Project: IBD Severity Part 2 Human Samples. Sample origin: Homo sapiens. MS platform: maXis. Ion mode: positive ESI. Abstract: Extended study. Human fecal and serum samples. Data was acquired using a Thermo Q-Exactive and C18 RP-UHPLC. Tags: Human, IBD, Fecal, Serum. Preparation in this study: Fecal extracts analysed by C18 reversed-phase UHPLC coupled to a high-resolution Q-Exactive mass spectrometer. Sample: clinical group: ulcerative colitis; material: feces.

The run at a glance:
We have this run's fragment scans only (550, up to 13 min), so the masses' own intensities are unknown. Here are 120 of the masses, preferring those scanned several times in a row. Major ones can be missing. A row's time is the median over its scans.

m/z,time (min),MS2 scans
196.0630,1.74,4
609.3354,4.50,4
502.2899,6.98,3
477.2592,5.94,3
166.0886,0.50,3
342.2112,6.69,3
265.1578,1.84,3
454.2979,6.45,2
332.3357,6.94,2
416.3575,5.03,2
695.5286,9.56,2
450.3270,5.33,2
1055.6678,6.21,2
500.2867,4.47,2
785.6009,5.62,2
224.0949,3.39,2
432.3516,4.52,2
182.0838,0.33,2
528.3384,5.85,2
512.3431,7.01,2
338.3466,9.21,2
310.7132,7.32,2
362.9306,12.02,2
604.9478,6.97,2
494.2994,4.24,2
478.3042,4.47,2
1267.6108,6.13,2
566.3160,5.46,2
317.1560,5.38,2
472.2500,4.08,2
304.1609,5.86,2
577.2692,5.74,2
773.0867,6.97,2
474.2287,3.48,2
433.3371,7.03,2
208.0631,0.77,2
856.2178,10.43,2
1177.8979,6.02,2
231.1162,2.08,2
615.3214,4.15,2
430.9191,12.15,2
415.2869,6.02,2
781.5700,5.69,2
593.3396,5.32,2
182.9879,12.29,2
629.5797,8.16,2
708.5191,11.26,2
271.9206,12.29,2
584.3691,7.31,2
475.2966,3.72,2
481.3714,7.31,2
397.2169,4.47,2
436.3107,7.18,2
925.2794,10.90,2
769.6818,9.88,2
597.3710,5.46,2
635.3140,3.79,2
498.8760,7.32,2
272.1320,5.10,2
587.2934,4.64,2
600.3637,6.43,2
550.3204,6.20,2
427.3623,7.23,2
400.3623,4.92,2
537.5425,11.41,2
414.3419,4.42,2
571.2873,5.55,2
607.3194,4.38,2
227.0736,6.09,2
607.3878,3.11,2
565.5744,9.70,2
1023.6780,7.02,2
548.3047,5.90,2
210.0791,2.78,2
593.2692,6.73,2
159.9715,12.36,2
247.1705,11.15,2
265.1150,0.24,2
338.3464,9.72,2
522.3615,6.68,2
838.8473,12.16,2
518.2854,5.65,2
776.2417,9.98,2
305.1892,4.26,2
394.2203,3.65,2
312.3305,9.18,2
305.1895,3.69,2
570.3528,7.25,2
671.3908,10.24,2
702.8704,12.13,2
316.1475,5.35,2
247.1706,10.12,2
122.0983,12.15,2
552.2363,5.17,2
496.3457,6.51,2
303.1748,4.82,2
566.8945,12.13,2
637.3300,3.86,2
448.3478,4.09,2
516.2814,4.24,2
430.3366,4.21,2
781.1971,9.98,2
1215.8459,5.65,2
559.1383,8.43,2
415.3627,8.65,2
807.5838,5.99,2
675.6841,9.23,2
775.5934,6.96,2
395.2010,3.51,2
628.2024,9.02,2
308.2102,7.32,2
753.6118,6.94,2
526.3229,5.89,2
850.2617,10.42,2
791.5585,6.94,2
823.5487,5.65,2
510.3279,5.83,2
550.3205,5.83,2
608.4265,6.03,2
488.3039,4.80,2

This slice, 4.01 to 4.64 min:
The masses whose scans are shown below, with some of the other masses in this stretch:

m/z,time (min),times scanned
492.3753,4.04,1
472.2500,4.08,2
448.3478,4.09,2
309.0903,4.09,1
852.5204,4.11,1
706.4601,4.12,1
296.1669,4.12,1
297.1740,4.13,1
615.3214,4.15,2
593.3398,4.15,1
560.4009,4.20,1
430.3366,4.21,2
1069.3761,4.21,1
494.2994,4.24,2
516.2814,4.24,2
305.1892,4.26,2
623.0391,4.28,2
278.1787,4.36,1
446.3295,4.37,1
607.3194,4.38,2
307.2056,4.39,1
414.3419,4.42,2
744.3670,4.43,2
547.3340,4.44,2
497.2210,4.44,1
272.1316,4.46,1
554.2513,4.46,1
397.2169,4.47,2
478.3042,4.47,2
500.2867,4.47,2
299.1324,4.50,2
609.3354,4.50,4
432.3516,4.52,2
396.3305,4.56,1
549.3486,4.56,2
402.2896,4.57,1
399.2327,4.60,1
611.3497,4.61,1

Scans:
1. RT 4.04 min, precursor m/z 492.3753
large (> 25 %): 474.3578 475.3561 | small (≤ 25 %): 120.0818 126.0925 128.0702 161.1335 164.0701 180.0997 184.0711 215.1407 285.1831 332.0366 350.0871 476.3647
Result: C29H50NO5+; most likely C29H49NO5 as [M+H]+. No structure assigned. (p = 0.86). Likely class: Steroids and steroid derivatives.
Annotated peaks: 120.0818: C8H10N+ | 126.0925: C7H12NO+ | 128.0702: C6H10NO2+ | 161.1335: C12H17+ | 164.0701: C9H10NO2+ | 180.0997: C10H14NO2+ | 215.1407: C15H19O+ | 474.3578: C29H48NO4+ (H2O lost)

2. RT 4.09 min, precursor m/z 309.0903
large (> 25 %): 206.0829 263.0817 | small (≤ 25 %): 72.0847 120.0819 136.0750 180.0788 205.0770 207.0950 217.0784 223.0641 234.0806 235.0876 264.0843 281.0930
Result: Likely Flazin, O=C(O)c1cc2c([nH]c3ccccc32)c(-c2ccc(CO)o2)n1 (C17H12N2O4, [M+H]+). (p = 0.80). Likely class: Harmala alkaloids.
Annotated peaks: 180.0788: C13H10N+ | 205.0770: C14H9N2+ | 235.0876: C15H11N2O+ (C2H2O3 lost) | 263.0817: C16H11N2O2+ (CH2O2 lost) | 281.0930: C16H13N2O3+ (CO lost)
Ranked candidates for C17H12N2O4 [M+H]+: Flazin, O=C(O)c1cc2c([nH]c3ccccc32)c(-c2ccc(CO)o2)n1: 80% | other: 20%

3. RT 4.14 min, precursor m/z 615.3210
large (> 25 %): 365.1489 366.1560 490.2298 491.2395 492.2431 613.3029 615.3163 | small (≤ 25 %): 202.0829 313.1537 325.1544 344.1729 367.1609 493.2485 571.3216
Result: [M+Na]+ of C33H44N4O6; best candidate, uncertain: Urobilinogen, CCC1=C(C)C(Cc2[nH]c(Cc3[nH]c(CC4NC(=O)C(C)=C4CC)c(C)c3CCC(=O)O)c(CCC(=O)O)c2C)NC1=O. (p = 0.61). Likely class: Tetrapyrroles and derivatives.
Annotated peaks: 366.1560: C22H21N3NaO+ | 571.3216: C32H44N4NaO4+ (CO2 lost) | 615.3163: C33H44N4NaO6+ (precursor)
Ranked candidates for C33H44N4O6 [M+Na]+: Urobilinogen, CCC1=C(C)C(Cc2[nH]c(Cc3[nH]c(CC4NC(=O)C(C)=C4CC)c(C)c3CCC(=O)O)c(CCC(=O)O)c2C)NC1=O: 61% | CCC1=C(C)C(Cc2[nH]c(Cc3[nH]c(CC4NC(=O)C(CC)=C4C)c(C)c3CCC(=O)O)c(CCC(=O)O)c2C)NC1=O: 5% | other: 34%

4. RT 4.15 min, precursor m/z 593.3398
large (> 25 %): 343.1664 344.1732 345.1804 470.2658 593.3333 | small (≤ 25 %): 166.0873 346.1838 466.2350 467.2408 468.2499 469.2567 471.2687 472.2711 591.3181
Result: Elutes with scan 3, and together they fit one molecule, C33H44N4O6, as [M+Na]+ there and [M+H]+ here. The ion is then C33H45N4O6+.
Annotated peaks: 344.1732: C22H22N3O+ | 467.2408: C28H35O6+ | 469.2567: C28H37O6+ | 593.3333: C33H45N4O6+ (precursor)
Ranked candidates for C33H44N4O6 [M+H]+: CCC1=C(C)C(=O)NC1CC1=NC(=Cc2[nH]c(CC3NC(=O)C(CC)C3C)c(C)c2CCC(=O)O)C(CCC(=O)O)=C1C (in silico): 9% | CCC=C(C)C(Cc1[nH]c(C=C2N=C(CC3NC(=O)C(C)=C3CC)C(C)=C2CCC(=O)O)c(CCC(=O)O)c1C)NC=O: 3% | other: 88%

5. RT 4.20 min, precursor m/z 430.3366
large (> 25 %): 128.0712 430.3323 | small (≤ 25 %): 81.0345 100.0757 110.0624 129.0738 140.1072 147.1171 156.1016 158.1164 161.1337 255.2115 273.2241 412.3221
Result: Ion formula probably C27H44NO3+. This scan alone may not settle the call. (p = 0.76).
Annotated peaks: 81.0345: C5H5O+ | 100.0757: C5H10NO+ | 128.0712: C6H10NO2+ | 140.1072: C8H14NO+ | 147.1171: C11H15+ | 156.1016: C8H14NO2+ | 158.1164: C8H16NO2+ | 255.2115: C19H27+ | 412.3221: C27H42NO2+ (H2O lost) | 430.3323: C27H44NO3+ (precursor)

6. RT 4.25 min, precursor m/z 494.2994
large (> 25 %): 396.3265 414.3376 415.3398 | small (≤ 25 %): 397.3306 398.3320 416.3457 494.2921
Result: C27H44NO5S+; most likely C27H43NO5S as [M+H]+. No structure assigned. (p = 0.81).
Annotated peaks: 396.3265: C27H42NO+ (H2O4S lost) | 414.3376: C27H44NO2+ (SO3 lost) | 494.2921: C27H44NO5S+ (precursor)

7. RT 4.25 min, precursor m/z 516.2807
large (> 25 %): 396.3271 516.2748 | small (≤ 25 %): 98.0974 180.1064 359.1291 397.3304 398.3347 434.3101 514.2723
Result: Appears at about the same time as scan 6, and the two masses fit one molecule, C27H43NO5S, as [M+H]+ there and [M+Na]+ here. So this ion is probably C27H43NNaO5S+.

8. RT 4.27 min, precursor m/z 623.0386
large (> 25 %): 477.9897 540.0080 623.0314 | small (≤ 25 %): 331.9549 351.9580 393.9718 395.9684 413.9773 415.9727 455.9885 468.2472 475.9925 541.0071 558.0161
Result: Reads as inorganic or metal-containing ion. This scan alone may not settle the call. (p = 0.75)

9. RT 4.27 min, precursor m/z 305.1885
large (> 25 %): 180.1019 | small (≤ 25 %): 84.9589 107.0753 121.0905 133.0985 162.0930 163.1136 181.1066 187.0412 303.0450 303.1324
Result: Ion formula probably C22H25O+. Possibly formed in the source. Much of the strong signal is not assigned to this ion.

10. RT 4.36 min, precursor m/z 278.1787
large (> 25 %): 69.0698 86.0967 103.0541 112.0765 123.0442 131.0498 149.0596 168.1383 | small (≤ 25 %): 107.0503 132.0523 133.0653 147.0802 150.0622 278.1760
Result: C16H24NO3+; most likely C16H23NO3 as [M+H]+. No structure assigned. (p = 0.79).
Annotated peaks: 69.0698: C5H9+ | 86.0967: C5H12N+ | 103.0541: C8H7+ | 107.0503: C7H7O+ | 112.0765: C6H10NO+ | 123.0442: C7H7O2+ | 131.0498: C9H7O+ | 133.0653: C9H9O+ | 147.0802: C10H11O+ | 149.0596: C9H9O2+ | 168.1383: C10H18NO+ | 278.1760: C16H24NO3+ (precursor)

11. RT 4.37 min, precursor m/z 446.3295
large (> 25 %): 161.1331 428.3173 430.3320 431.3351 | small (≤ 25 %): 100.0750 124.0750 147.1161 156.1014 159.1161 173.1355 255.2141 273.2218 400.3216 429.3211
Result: Ion formula probably C27H44NO4+. This scan alone may not settle the call.

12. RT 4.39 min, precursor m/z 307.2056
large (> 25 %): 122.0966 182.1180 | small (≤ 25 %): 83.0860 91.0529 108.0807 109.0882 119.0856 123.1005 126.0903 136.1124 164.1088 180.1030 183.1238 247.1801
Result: Ion formula probably C17H27N2O3+. (p = 0.51).
Annotated peaks: 83.0860: C6H11+ | 108.0807: C7H10N+ | 122.0966: C8H12N+ | 136.1124: C9H14N+ | 180.1030: C10H14NO2+ | 182.1180: C10H16NO2+ | 247.1801: C15H23N2O+ (C2H4O2 lost)

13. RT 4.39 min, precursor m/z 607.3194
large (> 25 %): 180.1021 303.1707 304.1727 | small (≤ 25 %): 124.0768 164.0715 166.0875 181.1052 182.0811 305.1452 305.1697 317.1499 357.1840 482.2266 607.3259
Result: C33H43N4O7+; most likely C33H42N4O7 as [M+H]+. No structure assigned. (p = 0.88). Likely class: Tetrapyrroles and derivatives.
Annotated peaks: 124.0768: C7H10NO+ | 180.1021: C10H14NO2+ | 182.0811: C9H12NO3+ | 357.1840: C25H25O2+

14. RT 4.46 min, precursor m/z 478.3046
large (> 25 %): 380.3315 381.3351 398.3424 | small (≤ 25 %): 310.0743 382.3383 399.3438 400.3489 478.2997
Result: Ion formula probably C27H44NO4S+. (p = 0.63). Likely class: Steroids and steroid derivatives.
Annotated peaks: 380.3315: C27H42N+ (H2O4S lost) | 398.3424: C27H44NO+ (SO3 lost) | 478.2997: C27H44NO4S+ (precursor)

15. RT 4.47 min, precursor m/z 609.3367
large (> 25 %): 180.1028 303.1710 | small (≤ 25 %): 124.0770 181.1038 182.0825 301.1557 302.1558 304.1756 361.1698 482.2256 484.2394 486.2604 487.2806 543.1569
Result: Ion formula probably C33H45N4O7+. This scan alone may not settle the call. (p = 0.54).
Annotated peaks: 180.1028: C10H14NO2+ | 484.2394: C26H34N3O6+
Ranked candidates for C33H44N4O7 [M+H]+: CCC1=C(C)C(Cc2[nH]c(Cc3[nH]c(CC4NC(=O)C(C)=C4CCO)c(C)c3CCC(=O)O)c(CCC(=O)O)c2C)NC1=O: 14% | other: 86%

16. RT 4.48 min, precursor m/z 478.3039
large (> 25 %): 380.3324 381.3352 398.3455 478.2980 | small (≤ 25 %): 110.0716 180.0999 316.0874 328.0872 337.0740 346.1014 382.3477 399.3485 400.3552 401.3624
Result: Ion formula probably C27H44NO4S+. (p = 0.63). Likely class: Steroids and steroid derivatives.
Annotated peaks: 380.3324: C27H42N+ (H2O4S lost) | 382.3477: C27H44N+ (O4S lost) | 478.2980: C27H44NO4S+ (precursor)

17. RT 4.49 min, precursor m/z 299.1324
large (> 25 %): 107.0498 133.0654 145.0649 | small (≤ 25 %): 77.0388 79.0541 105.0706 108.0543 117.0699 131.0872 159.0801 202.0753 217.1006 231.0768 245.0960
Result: [M+H]+ of C18H18O4; best candidate, uncertain: Enterolactone, O=C1OCC(Cc2cccc(O)c2)C1Cc1cccc(O)c1. (p = 0.64).
Annotated peaks: 77.0388: C6H5+ | 79.0541: C6H7+ | 105.0706: C8H9+ | 107.0498: C7H7O+ | 117.0699: C9H9+ | 133.0654: C9H9O+ | 145.0649: C10H9O+ | 159.0801: C11H11O+ | 217.1006: C17H13+ | 231.0768: C17H11O+ | 245.0960: C18H13O+ (3 H2O lost)
Ranked candidates for C18H18O4 [M+H]+: Enterolactone, O=C1OCC(Cc2cccc(O)c2)C1Cc1cccc(O)c1: 64% | 4,5-bis[(3-hydroxyphenyl)methyl]oxolan-3-one, O=C1COC(Cc2cccc(O)c2)C1Cc1cccc(O)c1: 21% | 4,4-bis[(3-hydroxyphenyl)methyl]oxolan-2-one, O=C1CC(Cc2cccc(O)c2)(Cc2cccc(O)c2)CO1: 6% | other: 9%

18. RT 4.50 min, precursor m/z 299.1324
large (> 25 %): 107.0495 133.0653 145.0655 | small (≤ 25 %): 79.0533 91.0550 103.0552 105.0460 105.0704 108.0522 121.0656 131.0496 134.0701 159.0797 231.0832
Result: [M+H]+ of C18H18O4; best candidate, uncertain: Enterolactone, O=C1OCC(Cc2cccc(O)c2)C1Cc1cccc(O)c1. (p = 0.65).
Annotated peaks: 79.0533: C6H7+ | 91.0550: C7H7+ | 103.0552: C8H7+ | 105.0704: C8H9+ | 107.0495: C7H7O+ | 121.0656: C8H9O+ | 131.0496: C9H7O+ | 133.0653: C9H9O+ | 145.0655: C10H9O+ | 159.0797: C11H11O+
Ranked candidates for C18H18O4 [M+H]+: Enterolactone, O=C1OCC(Cc2cccc(O)c2)C1Cc1cccc(O)c1: 65% | 4,5-bis[(3-hydroxyphenyl)methyl]oxolan-3-one, O=C1COC(Cc2cccc(O)c2)C1Cc1cccc(O)c1: 21% | 4,4-bis[(3-hydroxyphenyl)methyl]oxolan-2-one, O=C1CC(Cc2cccc(O)c2)(Cc2cccc(O)c2)CO1: 6% | other: 8%

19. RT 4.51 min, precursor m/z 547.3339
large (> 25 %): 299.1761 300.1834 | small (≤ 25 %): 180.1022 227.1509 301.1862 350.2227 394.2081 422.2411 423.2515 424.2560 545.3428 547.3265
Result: C32H43N4O4+; most likely C32H42N4O4 as [M+H]+. No structure assigned. (p = 0.80).
Annotated peaks: 423.2515: C27H35O4+ | 424.2560: C25H34N3O3+ | 547.3265: C32H43N4O4+ (precursor)

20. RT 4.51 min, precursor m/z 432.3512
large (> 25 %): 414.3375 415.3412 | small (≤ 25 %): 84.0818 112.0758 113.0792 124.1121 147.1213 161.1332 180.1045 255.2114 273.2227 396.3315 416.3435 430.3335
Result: Tentatively CC1CNC2C(C)C3C(CC4C5CCC6CC(O)CCC6(C)C5CCC43C)OC2(O)C1 or a related isomer (C27H45NO3, [M+H]+). (p = 0.51). Likely class: Steroids and steroid derivatives.
Annotated peaks: 112.0758: C6H10NO+ | 161.1332: C12H17+ | 273.2227: C19H29O+ | 414.3375: C27H44NO2+ (H2O lost)
Ranked candidates for C27H45NO3 [M+H]+: CC1CNC2C(C)C3C(CC4C5CCC6CC(O)CCC6(C)C5CCC43C)OC2(O)C1: 35% | CC1CNC2(CC1O)OC1CC3C4CCC5CC(O)CCC5(C)C4CCC3(C)C1C2C: 6% | Peimine, CC1CCC2N(C1)CC1C3CC4C(CC(O)C5CC(O)CCC54C)C3CCC1C2(C)O: 3% | other: 56%

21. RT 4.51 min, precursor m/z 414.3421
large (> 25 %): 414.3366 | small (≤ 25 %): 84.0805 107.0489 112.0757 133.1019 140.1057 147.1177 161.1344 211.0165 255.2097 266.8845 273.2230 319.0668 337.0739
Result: Ion formula probably C27H44NO2+. This scan alone may not settle the call. (p = 0.84).
Annotated peaks: 84.0805: C5H10N+ | 107.0489: C7H7O+ | 112.0757: C6H10NO+ | 133.1019: C10H13+ | 140.1057: C8H14NO+ | 147.1177: C11H15+ | 255.2097: C19H27+ | 273.2230: C19H29O+ | 414.3366: C27H44NO2+ (precursor)
Ranked candidates for C27H43NO2 [M+H]+: CC(C)CCCC(C)C1CCC2C3CC(=O)C4=CC(=NO)CCC4(C)C3CCC12C: 9% | CC(CN1CCCC(=O)C1)C1CCC2C3CC=C4CC(O)CCC4(C)C3CCC12C: 9% | CC(C)CCCC(C)C1CCC2C3CC(=O)C4=CNC(=O)CCC4(C)C3CCC12C: 6% | CC(CC1CCN(C)C1=O)C1CCC2C3CC=C4CC(O)CCC4(C)C3CCC12C: 4% | CC(CN1CCC(=O)CC1)C1CCC2C3CC=C4CC(O)CCC4(C)C3CCC12C: 3% | other: 69%

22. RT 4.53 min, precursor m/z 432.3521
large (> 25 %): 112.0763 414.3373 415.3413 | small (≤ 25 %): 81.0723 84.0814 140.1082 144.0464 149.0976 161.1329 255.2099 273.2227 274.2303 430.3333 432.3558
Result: Tentatively CC1CNC2C(C)C3C(CC4C5CCC6CC(O)CCC6(C)C5CCC43C)OC2(O)C1 or a related isomer (C27H45NO3, [M+H]+). (p = 0.51). Likely class: Steroids and steroid derivatives.
Annotated peaks: 84.0814: C5H10N+ | 112.0763: C6H10NO+ | 161.1329: C12H17+ | 273.2227: C19H29O+ | 414.3373: C27H44NO2+ (H2O lost)
Ranked candidates for C27H45NO3 [M+H]+: CC1CNC2C(C)C3C(CC4C5CCC6CC(O)CCC6(C)C5CCC43C)OC2(O)C1: 35% | CC1CNC2(CC1O)OC1CC3C4CCC5CC(O)CCC5(C)C4CCC3(C)C1C2C: 6% | Peimine, CC1CCC2N(C1)CC1C3CC4C(CC(O)C5CC(O)CCC54C)C3CCC1C2(C)O: 3% | other: 56%

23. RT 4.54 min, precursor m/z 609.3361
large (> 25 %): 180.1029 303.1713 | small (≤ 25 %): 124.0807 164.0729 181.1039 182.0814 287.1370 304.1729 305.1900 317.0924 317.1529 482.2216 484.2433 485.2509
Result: C33H45N4O7+; most likely C33H44N4O7 as [M+H]+. No structure assigned. (p = 0.81). Likely class: Tetrapyrroles and derivatives. This scan alone may not settle the call.
Annotated peaks: 180.1029: C10H14NO2+ | 182.0814: C9H12NO3+ | 287.1370: C16H19N2O3+ | 317.1529: C22H21O2+
Ranked candidates for C33H44N4O7 [M+H]+: CCC1=C(C)C(Cc2[nH]c(Cc3[nH]c(CC4NC(=O)C(C)=C4CCO)c(C)c3CCC(=O)O)c(CCC(=O)O)c2C)NC1=O: 25% | CC=C1C(=O)NC(Cc2[nH]c(Cc3[nH]c(=CC4NC(=O)C(C)C4CC)c(=CO)c3CCC(=O)O)c(CCC(=O)O)c2C)C1C: 3% | CCC1C(=O)NC(Cc2[nH]c(Cc3[nH]c(C=C4NC(=O)C(C)C4CC)c(C)c3CCC(=O)O)c(CCC(=O)O)c2C)C1=CO: 3% | other: 69%

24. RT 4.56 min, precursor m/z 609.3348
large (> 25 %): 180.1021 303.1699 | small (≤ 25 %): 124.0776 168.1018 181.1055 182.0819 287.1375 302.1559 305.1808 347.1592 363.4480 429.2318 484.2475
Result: C33H45N4O7+; most likely C33H44N4O7 as [M+H]+. No structure assigned. (p = 0.86). Likely class: Tetrapyrroles and derivatives.
Annotated peaks: 180.1021: C10H14NO2+ | 182.0819: C9H12NO3+ | 484.2475: C31H34NO4+

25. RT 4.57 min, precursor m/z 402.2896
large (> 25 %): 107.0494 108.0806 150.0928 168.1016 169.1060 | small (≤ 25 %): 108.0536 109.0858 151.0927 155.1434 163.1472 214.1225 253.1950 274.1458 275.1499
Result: C21H40NO6+; most likely C21H39NO6 as [M+H]+. No structure assigned. This scan alone may not settle the call. (p = 0.78).
Annotated peaks: 107.0494: C7H7O+ | 108.0806: C7H10N+ | 155.1434: C10H19O+ | 163.1472: C12H19+ | 168.1016: C9H14NO2+ | 214.1225: C14H16NO+ | 253.1950: C19H25+ | 275.1499: C13H23O6+

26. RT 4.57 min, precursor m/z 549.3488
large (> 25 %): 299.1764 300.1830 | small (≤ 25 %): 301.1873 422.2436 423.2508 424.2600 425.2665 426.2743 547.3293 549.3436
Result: C32H45N4O4+; most likely C32H44N4O4 as [M+H]+. No structure assigned. (p = 0.89). Likely class: Tetrapyrroles and derivatives. This scan alone may not settle the call.
Annotated peaks: 423.2508: C27H35O4+ | 425.2665: C27H37O4+ | 549.3436: C32H45N4O4+ (precursor)

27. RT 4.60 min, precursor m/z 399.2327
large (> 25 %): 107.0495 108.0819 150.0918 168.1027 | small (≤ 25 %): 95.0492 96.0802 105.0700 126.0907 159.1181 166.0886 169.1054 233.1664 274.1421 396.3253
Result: C23H31N2O4+; most likely C23H30N2O4 as [M+H]+. No structure assigned. This scan alone may not settle the call. (p = 0.72).
Annotated peaks: 95.0492: C6H7O+ | 96.0802: C6H10N+ | 105.0700: C8H9+ | 107.0495: C7H7O+ | 108.0819: C7H10N+ | 126.0907: C7H12NO+ | 150.0918: C9H12NO+ | 168.1027: C9H14NO2+ | 274.1421: C16H20NO3+

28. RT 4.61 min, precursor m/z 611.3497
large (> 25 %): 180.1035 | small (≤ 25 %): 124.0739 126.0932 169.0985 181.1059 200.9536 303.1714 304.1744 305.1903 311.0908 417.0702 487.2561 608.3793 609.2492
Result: C33H47N4O7+; most likely C33H46N4O7 as [M+H]+. No structure assigned.

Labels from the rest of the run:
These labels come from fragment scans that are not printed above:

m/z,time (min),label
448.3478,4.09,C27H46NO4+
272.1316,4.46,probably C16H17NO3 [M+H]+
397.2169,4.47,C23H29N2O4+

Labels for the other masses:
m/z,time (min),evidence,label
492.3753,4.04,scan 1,probably C29H49NO5 [M+H]+
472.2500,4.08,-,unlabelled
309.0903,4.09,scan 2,"likely Flazin, C17H12N2O4 [M+H]+"
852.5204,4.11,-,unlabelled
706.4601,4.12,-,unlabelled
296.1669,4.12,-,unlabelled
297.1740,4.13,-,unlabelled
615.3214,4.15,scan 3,"tentatively Urobilinogen, C33H44N4O6 [M+Na]+"
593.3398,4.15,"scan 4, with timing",probably [M+H]+ of the molecule that gives 615.3214 (tentatively Urobilinogen)
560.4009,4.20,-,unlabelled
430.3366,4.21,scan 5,tentatively C27H44NO3+
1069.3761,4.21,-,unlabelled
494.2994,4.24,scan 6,probably C27H43NO5S [M+H]+
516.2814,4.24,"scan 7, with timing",probably [M+Na]+ of the molecule that gives 494.2994 (C27H43NO5S)
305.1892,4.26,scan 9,tentatively C22H25O+ (the spectrum may be mixed)
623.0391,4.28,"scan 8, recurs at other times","probably an inorganic or metal-containing ion (perhaps background, or a peak's tail)"
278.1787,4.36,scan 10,probably C16H23NO3 [M+H]+
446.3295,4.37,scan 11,tentatively C27H44NO4+
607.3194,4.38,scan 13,probably C33H42N4O7 [M+H]+
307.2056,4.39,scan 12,tentatively C17H27N2O3+
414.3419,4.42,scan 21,tentatively C27H44NO2+
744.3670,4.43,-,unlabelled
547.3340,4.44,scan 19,probably C32H42N4O4 [M+H]+
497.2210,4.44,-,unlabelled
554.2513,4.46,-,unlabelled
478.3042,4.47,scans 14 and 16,tentatively C27H44NO4S+
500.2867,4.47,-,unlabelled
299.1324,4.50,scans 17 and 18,"tentatively Enterolactone, C18H18O4 [M+H]+"
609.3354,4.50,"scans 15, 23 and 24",probably C33H44N4O7 [M+H]+
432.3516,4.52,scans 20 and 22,"tentatively CC1CNC2C(C)C3C(CC4C5CCC6CC(O)CCC6(C)C5CCC43C)OC2(O)C1 or an isomer, C27H45NO3 [M+H]+"
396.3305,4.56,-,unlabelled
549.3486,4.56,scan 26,probably C32H44N4O4 [M+H]+
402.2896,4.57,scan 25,probably C21H39NO6 [M+H]+
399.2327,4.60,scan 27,probably C23H30N2O4 [M+H]+
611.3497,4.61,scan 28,probably C33H46N4O7 [M+H]+

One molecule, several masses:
- At 4.15 min, 2 masses probably come from one molecule, tentatively Urobilinogen (C33H44N4O6): 615.3214 [M+Na]+ and 593.3398 [M+H]+.
- At 4.24 min, 2 masses probably come from one molecule, C27H43NO5S: 494.2994 [M+H]+ and 516.2814 [M+Na]+.